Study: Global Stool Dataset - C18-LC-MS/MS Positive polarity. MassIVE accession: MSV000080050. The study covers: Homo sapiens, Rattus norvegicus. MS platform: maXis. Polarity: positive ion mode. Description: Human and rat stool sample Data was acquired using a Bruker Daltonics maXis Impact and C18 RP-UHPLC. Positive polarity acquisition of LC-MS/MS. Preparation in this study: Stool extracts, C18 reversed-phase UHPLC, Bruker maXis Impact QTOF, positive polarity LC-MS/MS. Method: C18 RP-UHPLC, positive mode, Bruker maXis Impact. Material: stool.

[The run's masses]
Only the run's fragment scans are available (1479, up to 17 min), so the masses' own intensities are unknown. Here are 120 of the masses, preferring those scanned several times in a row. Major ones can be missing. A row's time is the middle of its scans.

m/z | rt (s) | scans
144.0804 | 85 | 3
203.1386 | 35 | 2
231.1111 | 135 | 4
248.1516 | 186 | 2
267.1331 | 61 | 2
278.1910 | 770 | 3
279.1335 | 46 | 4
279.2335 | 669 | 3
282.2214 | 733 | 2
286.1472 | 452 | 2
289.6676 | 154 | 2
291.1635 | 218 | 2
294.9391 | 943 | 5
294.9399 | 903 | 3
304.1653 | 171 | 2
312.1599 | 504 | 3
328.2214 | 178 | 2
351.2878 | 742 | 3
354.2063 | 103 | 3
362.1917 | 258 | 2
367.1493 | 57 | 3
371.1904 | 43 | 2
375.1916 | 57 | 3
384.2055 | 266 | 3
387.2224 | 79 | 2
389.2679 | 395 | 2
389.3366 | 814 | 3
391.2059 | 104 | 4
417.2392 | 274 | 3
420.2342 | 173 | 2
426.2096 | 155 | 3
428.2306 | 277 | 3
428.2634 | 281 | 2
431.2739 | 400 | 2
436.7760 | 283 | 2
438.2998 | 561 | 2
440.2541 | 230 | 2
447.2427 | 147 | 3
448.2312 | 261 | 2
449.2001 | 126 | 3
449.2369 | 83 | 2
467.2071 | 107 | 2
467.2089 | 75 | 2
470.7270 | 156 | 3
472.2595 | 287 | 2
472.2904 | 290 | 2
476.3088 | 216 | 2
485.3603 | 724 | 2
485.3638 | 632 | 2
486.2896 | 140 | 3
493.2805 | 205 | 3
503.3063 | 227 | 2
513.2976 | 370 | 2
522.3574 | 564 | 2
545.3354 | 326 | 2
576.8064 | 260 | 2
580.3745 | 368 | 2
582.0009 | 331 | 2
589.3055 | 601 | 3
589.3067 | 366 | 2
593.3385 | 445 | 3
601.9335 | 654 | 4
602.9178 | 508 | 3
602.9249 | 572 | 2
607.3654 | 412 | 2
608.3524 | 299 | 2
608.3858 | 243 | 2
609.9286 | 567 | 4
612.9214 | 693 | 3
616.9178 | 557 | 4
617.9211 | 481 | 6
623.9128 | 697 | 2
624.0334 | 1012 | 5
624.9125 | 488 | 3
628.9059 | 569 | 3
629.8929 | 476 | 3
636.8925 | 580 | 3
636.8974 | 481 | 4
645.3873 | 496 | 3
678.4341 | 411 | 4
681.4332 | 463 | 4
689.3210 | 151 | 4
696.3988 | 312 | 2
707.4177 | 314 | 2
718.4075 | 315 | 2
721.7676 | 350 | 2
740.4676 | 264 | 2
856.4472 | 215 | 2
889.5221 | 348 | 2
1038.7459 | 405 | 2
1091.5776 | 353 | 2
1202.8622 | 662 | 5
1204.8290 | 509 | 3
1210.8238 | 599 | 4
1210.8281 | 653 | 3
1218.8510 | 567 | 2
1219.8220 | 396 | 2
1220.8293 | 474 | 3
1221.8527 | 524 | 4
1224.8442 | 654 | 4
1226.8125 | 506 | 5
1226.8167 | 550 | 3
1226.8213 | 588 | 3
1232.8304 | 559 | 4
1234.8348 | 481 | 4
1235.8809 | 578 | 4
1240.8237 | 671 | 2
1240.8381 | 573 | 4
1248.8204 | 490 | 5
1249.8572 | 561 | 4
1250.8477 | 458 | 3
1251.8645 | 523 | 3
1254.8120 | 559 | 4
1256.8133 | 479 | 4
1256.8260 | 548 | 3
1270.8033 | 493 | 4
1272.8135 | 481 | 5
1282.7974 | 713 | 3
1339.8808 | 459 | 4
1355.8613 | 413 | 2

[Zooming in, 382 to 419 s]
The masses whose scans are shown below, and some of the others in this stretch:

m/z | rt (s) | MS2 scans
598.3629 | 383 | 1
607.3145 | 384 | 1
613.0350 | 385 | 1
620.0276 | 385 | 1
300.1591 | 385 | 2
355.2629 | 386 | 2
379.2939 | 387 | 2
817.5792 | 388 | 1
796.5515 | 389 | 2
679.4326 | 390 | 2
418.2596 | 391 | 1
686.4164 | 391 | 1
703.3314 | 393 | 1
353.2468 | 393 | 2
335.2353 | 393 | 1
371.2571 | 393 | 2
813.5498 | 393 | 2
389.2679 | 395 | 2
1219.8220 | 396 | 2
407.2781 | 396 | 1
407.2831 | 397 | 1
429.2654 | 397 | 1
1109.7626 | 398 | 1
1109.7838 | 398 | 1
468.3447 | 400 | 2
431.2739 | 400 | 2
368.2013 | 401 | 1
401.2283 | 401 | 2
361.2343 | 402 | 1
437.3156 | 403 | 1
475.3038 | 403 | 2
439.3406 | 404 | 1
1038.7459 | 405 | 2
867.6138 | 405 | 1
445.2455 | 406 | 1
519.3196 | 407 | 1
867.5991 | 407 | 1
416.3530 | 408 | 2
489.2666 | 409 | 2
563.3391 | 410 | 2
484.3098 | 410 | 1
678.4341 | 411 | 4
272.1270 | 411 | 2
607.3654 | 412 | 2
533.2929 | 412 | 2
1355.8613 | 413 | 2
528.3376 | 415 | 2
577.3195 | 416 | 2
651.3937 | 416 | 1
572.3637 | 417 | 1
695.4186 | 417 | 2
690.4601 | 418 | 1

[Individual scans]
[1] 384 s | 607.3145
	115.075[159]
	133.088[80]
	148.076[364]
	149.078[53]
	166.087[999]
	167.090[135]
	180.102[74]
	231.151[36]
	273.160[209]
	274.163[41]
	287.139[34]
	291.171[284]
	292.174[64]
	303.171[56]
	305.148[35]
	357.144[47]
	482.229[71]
Likely formula C33H42N4O7 ([M+H]+, ion C33H43N4O7+). (p = 0.71).
Peak formulas, by exact mass: 303.171 C17H23N2O3+; 273.160 C16H21N2O2+; 180.102 C10H14NO2+; 166.087 C9H12NO2+; 148.076 C9H10NO+; 115.075 C6H11O2+

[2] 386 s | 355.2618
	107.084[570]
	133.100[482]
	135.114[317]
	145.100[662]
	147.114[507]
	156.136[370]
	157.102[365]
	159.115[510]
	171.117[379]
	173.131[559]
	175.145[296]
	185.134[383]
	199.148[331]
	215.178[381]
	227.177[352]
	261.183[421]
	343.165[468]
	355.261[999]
Composition C24H35O2+; not identified further. (p = 0.91).
Peak formulas, by exact mass: 355.261 C24H35O2+ (precursor); 261.183 C17H25O2+; 227.177 C17H23+; 215.178 C16H23+; 199.148 C15H19+; 185.134 C14H17+; 173.131 C13H17+; 171.117 C13H15+; 157.102 C12H13+; 145.100 C11H13+; 133.100 C10H13+; 107.084 C8H11+

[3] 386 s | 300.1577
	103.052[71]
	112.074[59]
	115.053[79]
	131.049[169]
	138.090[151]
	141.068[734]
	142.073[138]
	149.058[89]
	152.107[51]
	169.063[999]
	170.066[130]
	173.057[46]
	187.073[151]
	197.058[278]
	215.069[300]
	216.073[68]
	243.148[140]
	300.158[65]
[M+H]+ of C18H21NO3; best candidate, uncertain: O=C(C=CC=CC=Cc1ccc(O)c(O)c1)N1CCCCC1. (p = 0.67).
Peak formulas, by exact mass: 300.158 C18H22NO3+ (precursor); 215.069 C13H11O3+; 197.058 C13H9O2+; 187.073 C12H11O2+; 169.063 C12H9O+; 152.107 C9H14NO+; 149.058 C9H9O2+; 141.068 C11H9+; 138.090 C8H12NO+; 131.049 C9H7O+; 115.053 C9H7+; 112.074 C6H10NO+; 103.052 C8H7+
Structure candidates for C18H21NO3 [M+H]+, most likely first: O=C(C=CC=CC=Cc1ccc(O)c(O)c1)N1CCCCC1: 67%; none of these: 33%

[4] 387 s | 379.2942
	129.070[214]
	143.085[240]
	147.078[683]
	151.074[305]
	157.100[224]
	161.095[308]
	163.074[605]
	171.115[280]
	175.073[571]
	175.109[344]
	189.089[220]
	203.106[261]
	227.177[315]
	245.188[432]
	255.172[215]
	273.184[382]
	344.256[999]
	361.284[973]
Best ion formula, uncertain: C22H39N2O3+. A better scan would help confirm this. (p = 0.69).
Peak formulas, by exact mass: 361.284 C22H37N2O2+; 344.256 C22H34NO2+; 255.172 C13H23N2O3+; 227.177 C12H23N2O2+; 203.106 C13H15O2+; 175.109 C7H15N2O3+; 175.073 C11H11O2+; 171.115 C13H15+; 163.074 C10H11O2+; 161.095 C11H13O+; 157.100 C12H13+; 151.074 C9H11O2+; 143.085 C11H11+; 129.070 C10H9+

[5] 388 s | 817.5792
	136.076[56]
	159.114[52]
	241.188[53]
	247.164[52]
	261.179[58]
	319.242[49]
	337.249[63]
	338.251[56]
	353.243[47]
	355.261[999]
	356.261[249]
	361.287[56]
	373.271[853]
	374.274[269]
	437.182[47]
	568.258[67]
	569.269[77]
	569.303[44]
Best ion formula, uncertain: C48H81O10+. (p = 0.72).
Peak formulas, by exact mass: 437.182 C22H29O9+; 373.271 C24H37O3+; 361.287 C27H37+; 355.261 C24H35O2+; 337.249 C24H33O+; 319.242 C24H31+

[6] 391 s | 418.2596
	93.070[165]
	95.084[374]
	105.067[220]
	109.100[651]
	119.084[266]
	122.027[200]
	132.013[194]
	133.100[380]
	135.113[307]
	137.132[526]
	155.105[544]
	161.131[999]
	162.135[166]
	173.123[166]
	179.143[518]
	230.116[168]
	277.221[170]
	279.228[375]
Best ion formula, uncertain: C21H40NO5S+. A better scan would help confirm this. (p = 0.67).
Peak formulas, by exact mass: 277.221 C15H33O2S+; 179.143 C12H19O+; 161.131 C12H17+; 137.132 C10H17+; 133.100 C10H13+; 132.013 C4H6NO2S+; 122.027 C3H8NO2S+; 119.084 C9H11+; 109.100 C8H13+; 95.084 C7H11+; 93.070 C7H9+

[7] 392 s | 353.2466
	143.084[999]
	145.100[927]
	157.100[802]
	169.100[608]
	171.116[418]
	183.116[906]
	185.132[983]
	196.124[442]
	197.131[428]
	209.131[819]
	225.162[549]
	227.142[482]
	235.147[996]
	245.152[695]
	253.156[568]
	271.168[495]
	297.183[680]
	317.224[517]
Composition C24H33O2+; not identified further. A better scan would help confirm this. (p = 0.96).
Peak formulas, by exact mass: 317.224 C24H29+; 297.183 C20H25O2+; 271.168 C18H23O2+; 253.156 C18H21O+; 245.152 C16H21O2+; 235.147 C18H19+; 227.142 C16H19O+; 225.162 C17H21+; 209.131 C16H17+; 197.131 C15H17+; 185.132 C14H17+; 183.116 C14H15+; 171.116 C13H15+; 169.100 C13H13+; 157.100 C12H13+; 145.100 C11H13+; 143.084 C11H11+

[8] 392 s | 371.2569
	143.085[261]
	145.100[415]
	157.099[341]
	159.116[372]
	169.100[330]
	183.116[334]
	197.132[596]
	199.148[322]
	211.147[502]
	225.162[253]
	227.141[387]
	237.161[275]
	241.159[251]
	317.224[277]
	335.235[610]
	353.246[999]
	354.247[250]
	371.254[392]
Composition C24H35O3+; not identified further. A better scan would help confirm this. (p = 0.97).
Peak formulas, by exact mass: 371.254 C24H35O3+ (precursor); 353.246 C24H33O2+; 335.235 C24H31O+; 317.224 C24H29+; 241.159 C17H21O+; 237.161 C18H21+; 227.141 C16H19O+; 225.162 C17H21+; 211.147 C16H19+; 199.148 C15H19+; 197.132 C15H17+; 183.116 C14H15+; 169.100 C13H13+; 159.116 C12H15+; 157.099 C12H13+; 145.100 C11H13+; 143.085 C11H11+
Structure candidates, most likely first: 7-Ketodeoxycholic acid, CC(CCC(=O)O)C1CCC2C3C(=O)CC4CC(O)CCC4(C)C3CC(O)C12C as [M+H-2H2O]+: 13%; 3-Oxo-5beta-chola-7,9(11)-dien-24-oic Acid, CC(CCC(=O)O)C1CCC2C3=CCC4CC(=O)CCC4(C)C3=CCC21C as [M+H]+: 11%; 3,12-Diketocholanic acid, CC(CCC(=O)O)C1CCC2C3CCC4CC(=O)CCC4(C)C3CC(=O)C12C as [M+H-H2O]+: 8%; 3,7-Diketocholanic acid, CC(CCC(=O)O)C1CCC2C3C(=O)CC4CC(=O)CCC4(C)C3CCC12C as [M+H-H2O]+: 5%; none of these: 63%

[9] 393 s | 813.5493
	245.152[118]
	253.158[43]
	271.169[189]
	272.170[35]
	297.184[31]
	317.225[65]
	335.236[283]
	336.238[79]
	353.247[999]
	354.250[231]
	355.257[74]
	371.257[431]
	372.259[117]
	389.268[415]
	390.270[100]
Composition C48H77O10+; not identified further. (p = 1.00). Likely class: Steroids and steroid derivatives.
Peak formulas, by exact mass: 389.268 C24H37O4+; 371.257 C24H35O3+; 353.247 C24H33O2+; 335.236 C24H31O+; 317.225 C24H29+; 271.169 C18H23O2+; 253.158 C18H21O+; 245.152 C16H21O2+

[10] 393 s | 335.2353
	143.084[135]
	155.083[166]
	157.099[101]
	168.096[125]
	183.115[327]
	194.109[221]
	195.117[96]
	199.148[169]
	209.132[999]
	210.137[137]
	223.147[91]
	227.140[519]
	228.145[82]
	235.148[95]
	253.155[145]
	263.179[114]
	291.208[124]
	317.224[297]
Composition C24H31O+; not identified further. May be an in-source fragment. (p = 0.90).
Peak formulas, by exact mass: 317.224 C24H29+; 291.208 C22H27+; 263.179 C20H23+; 235.148 C18H19+; 227.140 C16H19O+; 223.147 C17H19+; 209.132 C16H17+; 199.148 C15H19+; 195.117 C15H15+; 183.115 C14H15+; 143.084 C11H11+

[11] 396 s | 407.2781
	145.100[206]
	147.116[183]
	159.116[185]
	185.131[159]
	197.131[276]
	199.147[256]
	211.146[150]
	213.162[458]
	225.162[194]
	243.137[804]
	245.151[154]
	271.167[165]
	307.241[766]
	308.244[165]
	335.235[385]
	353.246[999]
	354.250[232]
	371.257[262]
[M+H]+ of C24H38O5: 3-alpha-7-beta-12-keto, CC(CCC(=O)O)C1CCC2C3C(O)CC4CC(O)CCC4(C)C3CC(=O)C12C, or an isomer much like it. (p = 0.94). Likely class: Steroids and steroid derivatives.
Peak formulas, by exact mass: 371.257 C24H35O3+; 353.246 C24H33O2+; 335.235 C24H31O+; 307.241 C23H31+; 245.151 C16H21O2+; 213.162 C16H21+; 211.146 C16H19+; 199.147 C15H19+; 197.131 C15H17+; 185.131 C14H17+; 159.116 C12H15+; 147.116 C11H15+; 145.100 C11H13+
Structure candidates for C24H38O5 [M+H]+, most likely first: 3-alpha-7-beta-12-keto, CC(CCC(=O)O)C1CCC2C3C(O)CC4CC(O)CCC4(C)C3CC(=O)C12C: 33%; CC(CCC(=O)O)C1CC(=O)C2C3CCC4CC(O)CCC4(C)C3CC(O)C12C: 5%; none of these: 62%

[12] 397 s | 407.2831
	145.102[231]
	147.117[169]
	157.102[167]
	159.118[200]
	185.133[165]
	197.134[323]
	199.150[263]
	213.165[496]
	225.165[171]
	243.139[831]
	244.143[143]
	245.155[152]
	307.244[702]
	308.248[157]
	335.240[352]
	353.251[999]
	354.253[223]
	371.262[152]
Likely 3-alpha-7-beta-12-keto, CC(CCC(=O)O)C1CCC2C3C(O)CC4CC(O)CCC4(C)C3CC(=O)C12C (C24H38O5, [M+H]+). (p = 0.83). Likely class: Steroids and steroid derivatives. A better scan would help confirm this.
Peak formulas, by exact mass: 371.262 C24H35O3+; 353.251 C24H33O2+; 335.240 C24H31O+; 307.244 C23H31+; 245.155 C16H21O2+; 213.165 C16H21+; 199.150 C15H19+; 197.134 C15H17+; 185.133 C14H17+; 159.118 C12H15+; 157.102 C12H13+; 147.117 C11H15+; 145.102 C11H13+
Structure candidates for C24H38O5 [M+H]+, most likely first: 3-alpha-7-beta-12-keto, CC(CCC(=O)O)C1CCC2C3C(O)CC4CC(O)CCC4(C)C3CC(=O)C12C: 83%; none of these: 17%

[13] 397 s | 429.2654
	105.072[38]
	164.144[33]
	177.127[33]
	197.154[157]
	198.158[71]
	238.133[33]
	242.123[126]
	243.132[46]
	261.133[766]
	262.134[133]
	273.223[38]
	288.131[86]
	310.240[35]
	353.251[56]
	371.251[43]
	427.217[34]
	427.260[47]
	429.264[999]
Comes out with scan 12, and together they fit one molecule, C24H38O5, as [M+H]+ there and [M+Na]+ here. That would make the ion C24H38NaO5+.

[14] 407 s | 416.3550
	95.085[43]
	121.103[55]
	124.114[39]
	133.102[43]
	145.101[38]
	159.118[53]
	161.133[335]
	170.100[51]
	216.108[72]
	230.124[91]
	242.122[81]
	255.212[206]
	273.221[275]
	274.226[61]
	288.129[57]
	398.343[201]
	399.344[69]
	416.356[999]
Likely Tomatidine, CC1CCC2(NC1)OC1CC3C4CCC5CC(O)CCC5(C)C4CCC3(C)C1C2C (C27H45NO2, [M+H]+). (p = 0.84). Likely class: Steroids and steroid derivatives.
Peak formulas, by exact mass: 416.356 C27H46NO2+ (precursor); 398.343 C27H44NO+; 273.221 C19H29O+; 255.212 C19H27+; 161.133 C12H17+; 159.118 C12H15+; 145.101 C11H13+; 133.102 C10H13+; 124.114 C8H14N+; 121.103 C9H13+; 95.085 C7H11+
Structure candidates for C27H45NO2 [M+H]+, most likely first: Tomatidine, CC1CCC2(NC1)OC1CC3C4CCC5CC(O)CCC5(C)C4CCC3(C)C1C2C: 84%; none of these: 16%

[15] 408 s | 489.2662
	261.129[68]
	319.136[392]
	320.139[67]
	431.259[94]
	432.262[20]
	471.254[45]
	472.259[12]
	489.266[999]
Likely formula C22H42O10 ([M+Na]+, ion C22H42NaO10+). (p = 0.76).
Peak formulas, by exact mass: 489.266 C22H42NaO10+ (precursor); 471.254 C22H40NaO9+

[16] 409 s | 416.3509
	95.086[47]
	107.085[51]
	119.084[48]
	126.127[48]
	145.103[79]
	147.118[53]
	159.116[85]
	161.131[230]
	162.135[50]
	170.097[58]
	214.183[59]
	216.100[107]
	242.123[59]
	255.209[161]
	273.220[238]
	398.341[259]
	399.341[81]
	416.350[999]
[M+H]+ of C27H45NO2; best candidate, uncertain: Tomatidine, CC1CCC2(NC1)OC1CC3C4CCC5CC(O)CCC5(C)C4CCC3(C)C1C2C. (p = 0.58). Likely class: Steroids and steroid derivatives.
Peak formulas, by exact mass: 416.350 C27H46NO2+ (precursor); 398.341 C27H44NO+; 273.220 C19H29O+; 255.209 C19H27+; 170.097 C12H12N+; 161.131 C12H17+; 159.116 C12H15+; 147.118 C11H15+; 126.127 C8H16N+; 119.084 C9H11+; 107.085 C8H11+; 95.086 C7H11+
Structure candidates for C27H45NO2 [M+H]+, most likely first: Tomatidine, CC1CCC2(NC1)OC1CC3C4CCC5CC(O)CCC5(C)C4CCC3(C)C1C2C: 58%; C=C(CN)CCC1OC2CC3C4CCC5CC(O)CCC5(C)C4CCC3(C)C2C1C: 4%; none of these: 38%

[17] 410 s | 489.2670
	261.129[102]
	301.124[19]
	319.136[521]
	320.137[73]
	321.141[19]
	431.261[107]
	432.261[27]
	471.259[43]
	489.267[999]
Likely formula C22H42O10 ([M+Na]+, ion C22H42NaO10+). (p = 0.77).
Peak formulas, by exact mass: 489.267 C22H42NaO10+ (precursor); 471.259 C22H40NaO9+

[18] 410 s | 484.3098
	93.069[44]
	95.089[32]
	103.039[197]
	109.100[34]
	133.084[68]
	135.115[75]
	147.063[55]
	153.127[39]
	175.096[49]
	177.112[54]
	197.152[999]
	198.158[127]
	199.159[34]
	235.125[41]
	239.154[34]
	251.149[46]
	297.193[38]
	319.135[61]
Elutes with scan 15, and the two masses fit one molecule, C22H42O10, as [M+Na]+ there and [M+NH4]+ here. That would make the ion C22H46NO10+.
Peak formulas, by exact mass: 251.149 C11H23O6+; 197.152 C12H21O2+; 177.112 C8H17O4+; 175.096 C8H15O4+; 135.115 C10H15+; 133.084 C6H13O3+; 103.039 C4H7O3+; 93.069 C7H9+

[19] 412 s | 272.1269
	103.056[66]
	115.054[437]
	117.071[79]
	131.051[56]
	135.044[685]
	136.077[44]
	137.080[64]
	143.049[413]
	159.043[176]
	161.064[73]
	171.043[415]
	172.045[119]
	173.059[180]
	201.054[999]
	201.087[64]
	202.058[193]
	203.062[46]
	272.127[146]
Composition C16H18NO3+; not identified further. (p = 1.00).
Peak formulas, by exact mass: 272.127 C16H18NO3+ (precursor); 201.054 C12H9O3+; 173.059 C11H9O2+; 171.043 C11H7O2+; 159.043 C10H7O2+; 143.049 C10H7O+; 136.077 C8H10NO+; 135.044 C8H7O2+; 131.051 C9H7O+; 117.071 C9H9+; 115.054 C9H7+

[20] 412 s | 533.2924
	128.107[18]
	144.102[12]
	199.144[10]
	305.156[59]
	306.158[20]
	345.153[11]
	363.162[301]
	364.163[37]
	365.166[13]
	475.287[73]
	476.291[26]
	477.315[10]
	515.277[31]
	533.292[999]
Likely formula C24H46O11 ([M+Na]+, ion C24H46NaO11+). (p = 0.83). Likely class: Carboxylic acids and derivatives.
Peak formulas, by exact mass: 533.292 C24H46NaO11+ (precursor); 515.277 C24H44NaO10+

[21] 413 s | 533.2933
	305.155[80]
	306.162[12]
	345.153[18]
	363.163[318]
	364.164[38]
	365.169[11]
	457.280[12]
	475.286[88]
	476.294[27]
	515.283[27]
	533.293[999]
Likely formula C24H46O11 ([M+Na]+, ion C24H46NaO11+). (p = 0.85).
Peak formulas, by exact mass: 533.293 C24H46NaO11+ (precursor); 515.283 C24H44NaO10+; 345.153 C14H26NaO8+; 305.155 C12H26NaO7+

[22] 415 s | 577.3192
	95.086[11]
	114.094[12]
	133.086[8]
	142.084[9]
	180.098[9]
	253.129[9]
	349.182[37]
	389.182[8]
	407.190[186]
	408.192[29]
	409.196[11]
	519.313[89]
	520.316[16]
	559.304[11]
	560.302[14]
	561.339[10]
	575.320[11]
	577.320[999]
Best ion formula, uncertain: C33H46NaO7+. Another ion of the same compound would help confirm this. (p = 0.66).
Peak formulas, by exact mass: 577.320 C33H46NaO7+ (precursor); 559.304 C33H44NaO6+; 407.190 C25H27O5+; 349.182 C23H25O3+; 253.129 C10H21O7+; 95.086 C7H11+

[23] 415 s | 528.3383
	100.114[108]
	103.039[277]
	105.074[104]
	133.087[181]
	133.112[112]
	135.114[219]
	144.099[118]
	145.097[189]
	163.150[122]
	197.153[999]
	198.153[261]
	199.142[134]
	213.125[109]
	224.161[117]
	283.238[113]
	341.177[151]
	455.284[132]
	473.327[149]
Elutes with scan 20, and together they fit one molecule, C24H46O11, as [M+Na]+ there and [M+NH4]+ here. So this ion is probably C24H50NO11+.
Peak formulas, by exact mass: 455.284 C21H43O10+; 341.177 C14H29O9+; 213.125 C15H17O+; 197.153 C12H21O2+; 163.150 C12H19+; 133.087 C6H13O3+; 103.039 C4H7O3+

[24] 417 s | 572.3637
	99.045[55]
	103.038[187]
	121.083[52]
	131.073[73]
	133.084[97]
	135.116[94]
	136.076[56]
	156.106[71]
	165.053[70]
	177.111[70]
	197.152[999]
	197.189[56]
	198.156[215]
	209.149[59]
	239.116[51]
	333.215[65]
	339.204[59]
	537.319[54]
Best ion formula, uncertain: C33H50NO7+. A better scan would help confirm this. (p = 0.55).
Peak formulas, by exact mass: 537.319 C33H45O6+; 197.189 C13H25O+; 197.152 C12H21O2+; 165.053 C9H9O3+; 136.076 C8H10NO+; 135.116 C10H15+; 103.038 C4H7O3+; 99.045 C5H7O2+

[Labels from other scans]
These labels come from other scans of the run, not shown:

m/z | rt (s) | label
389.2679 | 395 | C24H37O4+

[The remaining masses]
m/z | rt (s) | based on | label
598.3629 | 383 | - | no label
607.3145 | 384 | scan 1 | probably C33H42N4O7 [M+H]+
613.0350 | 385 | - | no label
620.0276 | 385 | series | likely a PEG-type polymer or detergent, in a series with steps of C2H4O
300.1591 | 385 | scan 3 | tentatively O=C(C=CC=CC=Cc1ccc(O)c(O)c1)N1CCCCC1, C18H21NO3 [M+H]+
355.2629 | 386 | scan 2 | C24H35O2+
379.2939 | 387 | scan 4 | tentatively C22H39N2O3+
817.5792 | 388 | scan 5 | tentatively C48H81O10+
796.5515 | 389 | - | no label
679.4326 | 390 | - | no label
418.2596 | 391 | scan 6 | tentatively C21H40NO5S+
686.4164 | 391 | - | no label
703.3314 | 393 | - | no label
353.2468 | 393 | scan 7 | probably C24H33O2+
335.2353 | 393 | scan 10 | C24H31O+
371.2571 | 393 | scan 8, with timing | probably [M+H-2H2O]+ of the molecule that gives 407.2781 (3-alpha-7-beta-12-keto or an isomer)
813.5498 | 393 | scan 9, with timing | probably [2M+H]+ of the molecule that gives 407.2781 (3-alpha-7-beta-12-keto or an isomer)
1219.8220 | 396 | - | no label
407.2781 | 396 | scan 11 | 3-alpha-7-beta-12-keto or an isomer, C24H38O5 [M+H]+
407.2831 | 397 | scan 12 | likely 3-alpha-7-beta-12-keto, C24H38O5 [M+H]+
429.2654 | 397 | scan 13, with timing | probably [M+Na]+ of the molecule that gives 407.2831 (likely 3-alpha-7-beta-12-keto)
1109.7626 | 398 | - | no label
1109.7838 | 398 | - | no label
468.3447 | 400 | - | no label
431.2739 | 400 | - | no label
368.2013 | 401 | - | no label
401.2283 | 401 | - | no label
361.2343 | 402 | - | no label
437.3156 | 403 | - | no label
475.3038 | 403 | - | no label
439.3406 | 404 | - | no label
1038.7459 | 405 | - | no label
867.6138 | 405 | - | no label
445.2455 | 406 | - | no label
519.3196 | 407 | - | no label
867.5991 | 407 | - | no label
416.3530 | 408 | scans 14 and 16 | likely Tomatidine, C27H45NO2 [M+H]+
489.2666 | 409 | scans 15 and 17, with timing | probably [M+Na]+ of the molecule that gives 484.3098 (C22H42O10)
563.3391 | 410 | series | likely a PEG-type polymer or detergent, in a series with steps of C2H4O
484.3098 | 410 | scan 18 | probably C22H42O10 [M+NH4]+
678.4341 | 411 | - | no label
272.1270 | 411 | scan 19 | C16H18NO3+
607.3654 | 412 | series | likely a PEG-type polymer or detergent, in a series with steps of C2H4O
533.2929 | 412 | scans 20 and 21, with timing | probably [M+Na]+ of the molecule that gives 528.3376 (C24H46O11)
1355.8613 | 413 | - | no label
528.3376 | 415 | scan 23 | probably C24H46O11 [M+NH4]+
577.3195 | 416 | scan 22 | tentatively C33H46NaO7+
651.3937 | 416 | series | likely a PEG-type polymer or detergent, in a series with steps of C2H4O
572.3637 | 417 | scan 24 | tentatively C33H50NO7+
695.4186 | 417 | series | likely a PEG-type polymer or detergent, in a series with steps of C2H4O
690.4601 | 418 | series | likely a PEG-type polymer or detergent, in a series with steps of C2H4O

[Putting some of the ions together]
- At 396 s, 3 masses probably come from one molecule, 3-alpha-7-beta-12-keto or an isomer (C24H38O5): 407.2781 [M+H]+, 371.2571 [M+H-2H2O]+ and 813.5498 [2M+H]+.
- At 397 s, 2 masses probably come from one molecule, likely 3-alpha-7-beta-12-keto (C24H38O5): 407.2831 [M+H]+ and 429.2654 [M+Na]+.
- At 410 s, 2 masses probably come from one molecule, C22H42O10: 484.3098 [M+NH4]+ and 489.2666 [M+Na]+.
- At 415 s, 2 masses probably come from one molecule, C24H46O11: 528.3376 [M+NH4]+ and 533.2929 [M+Na]+.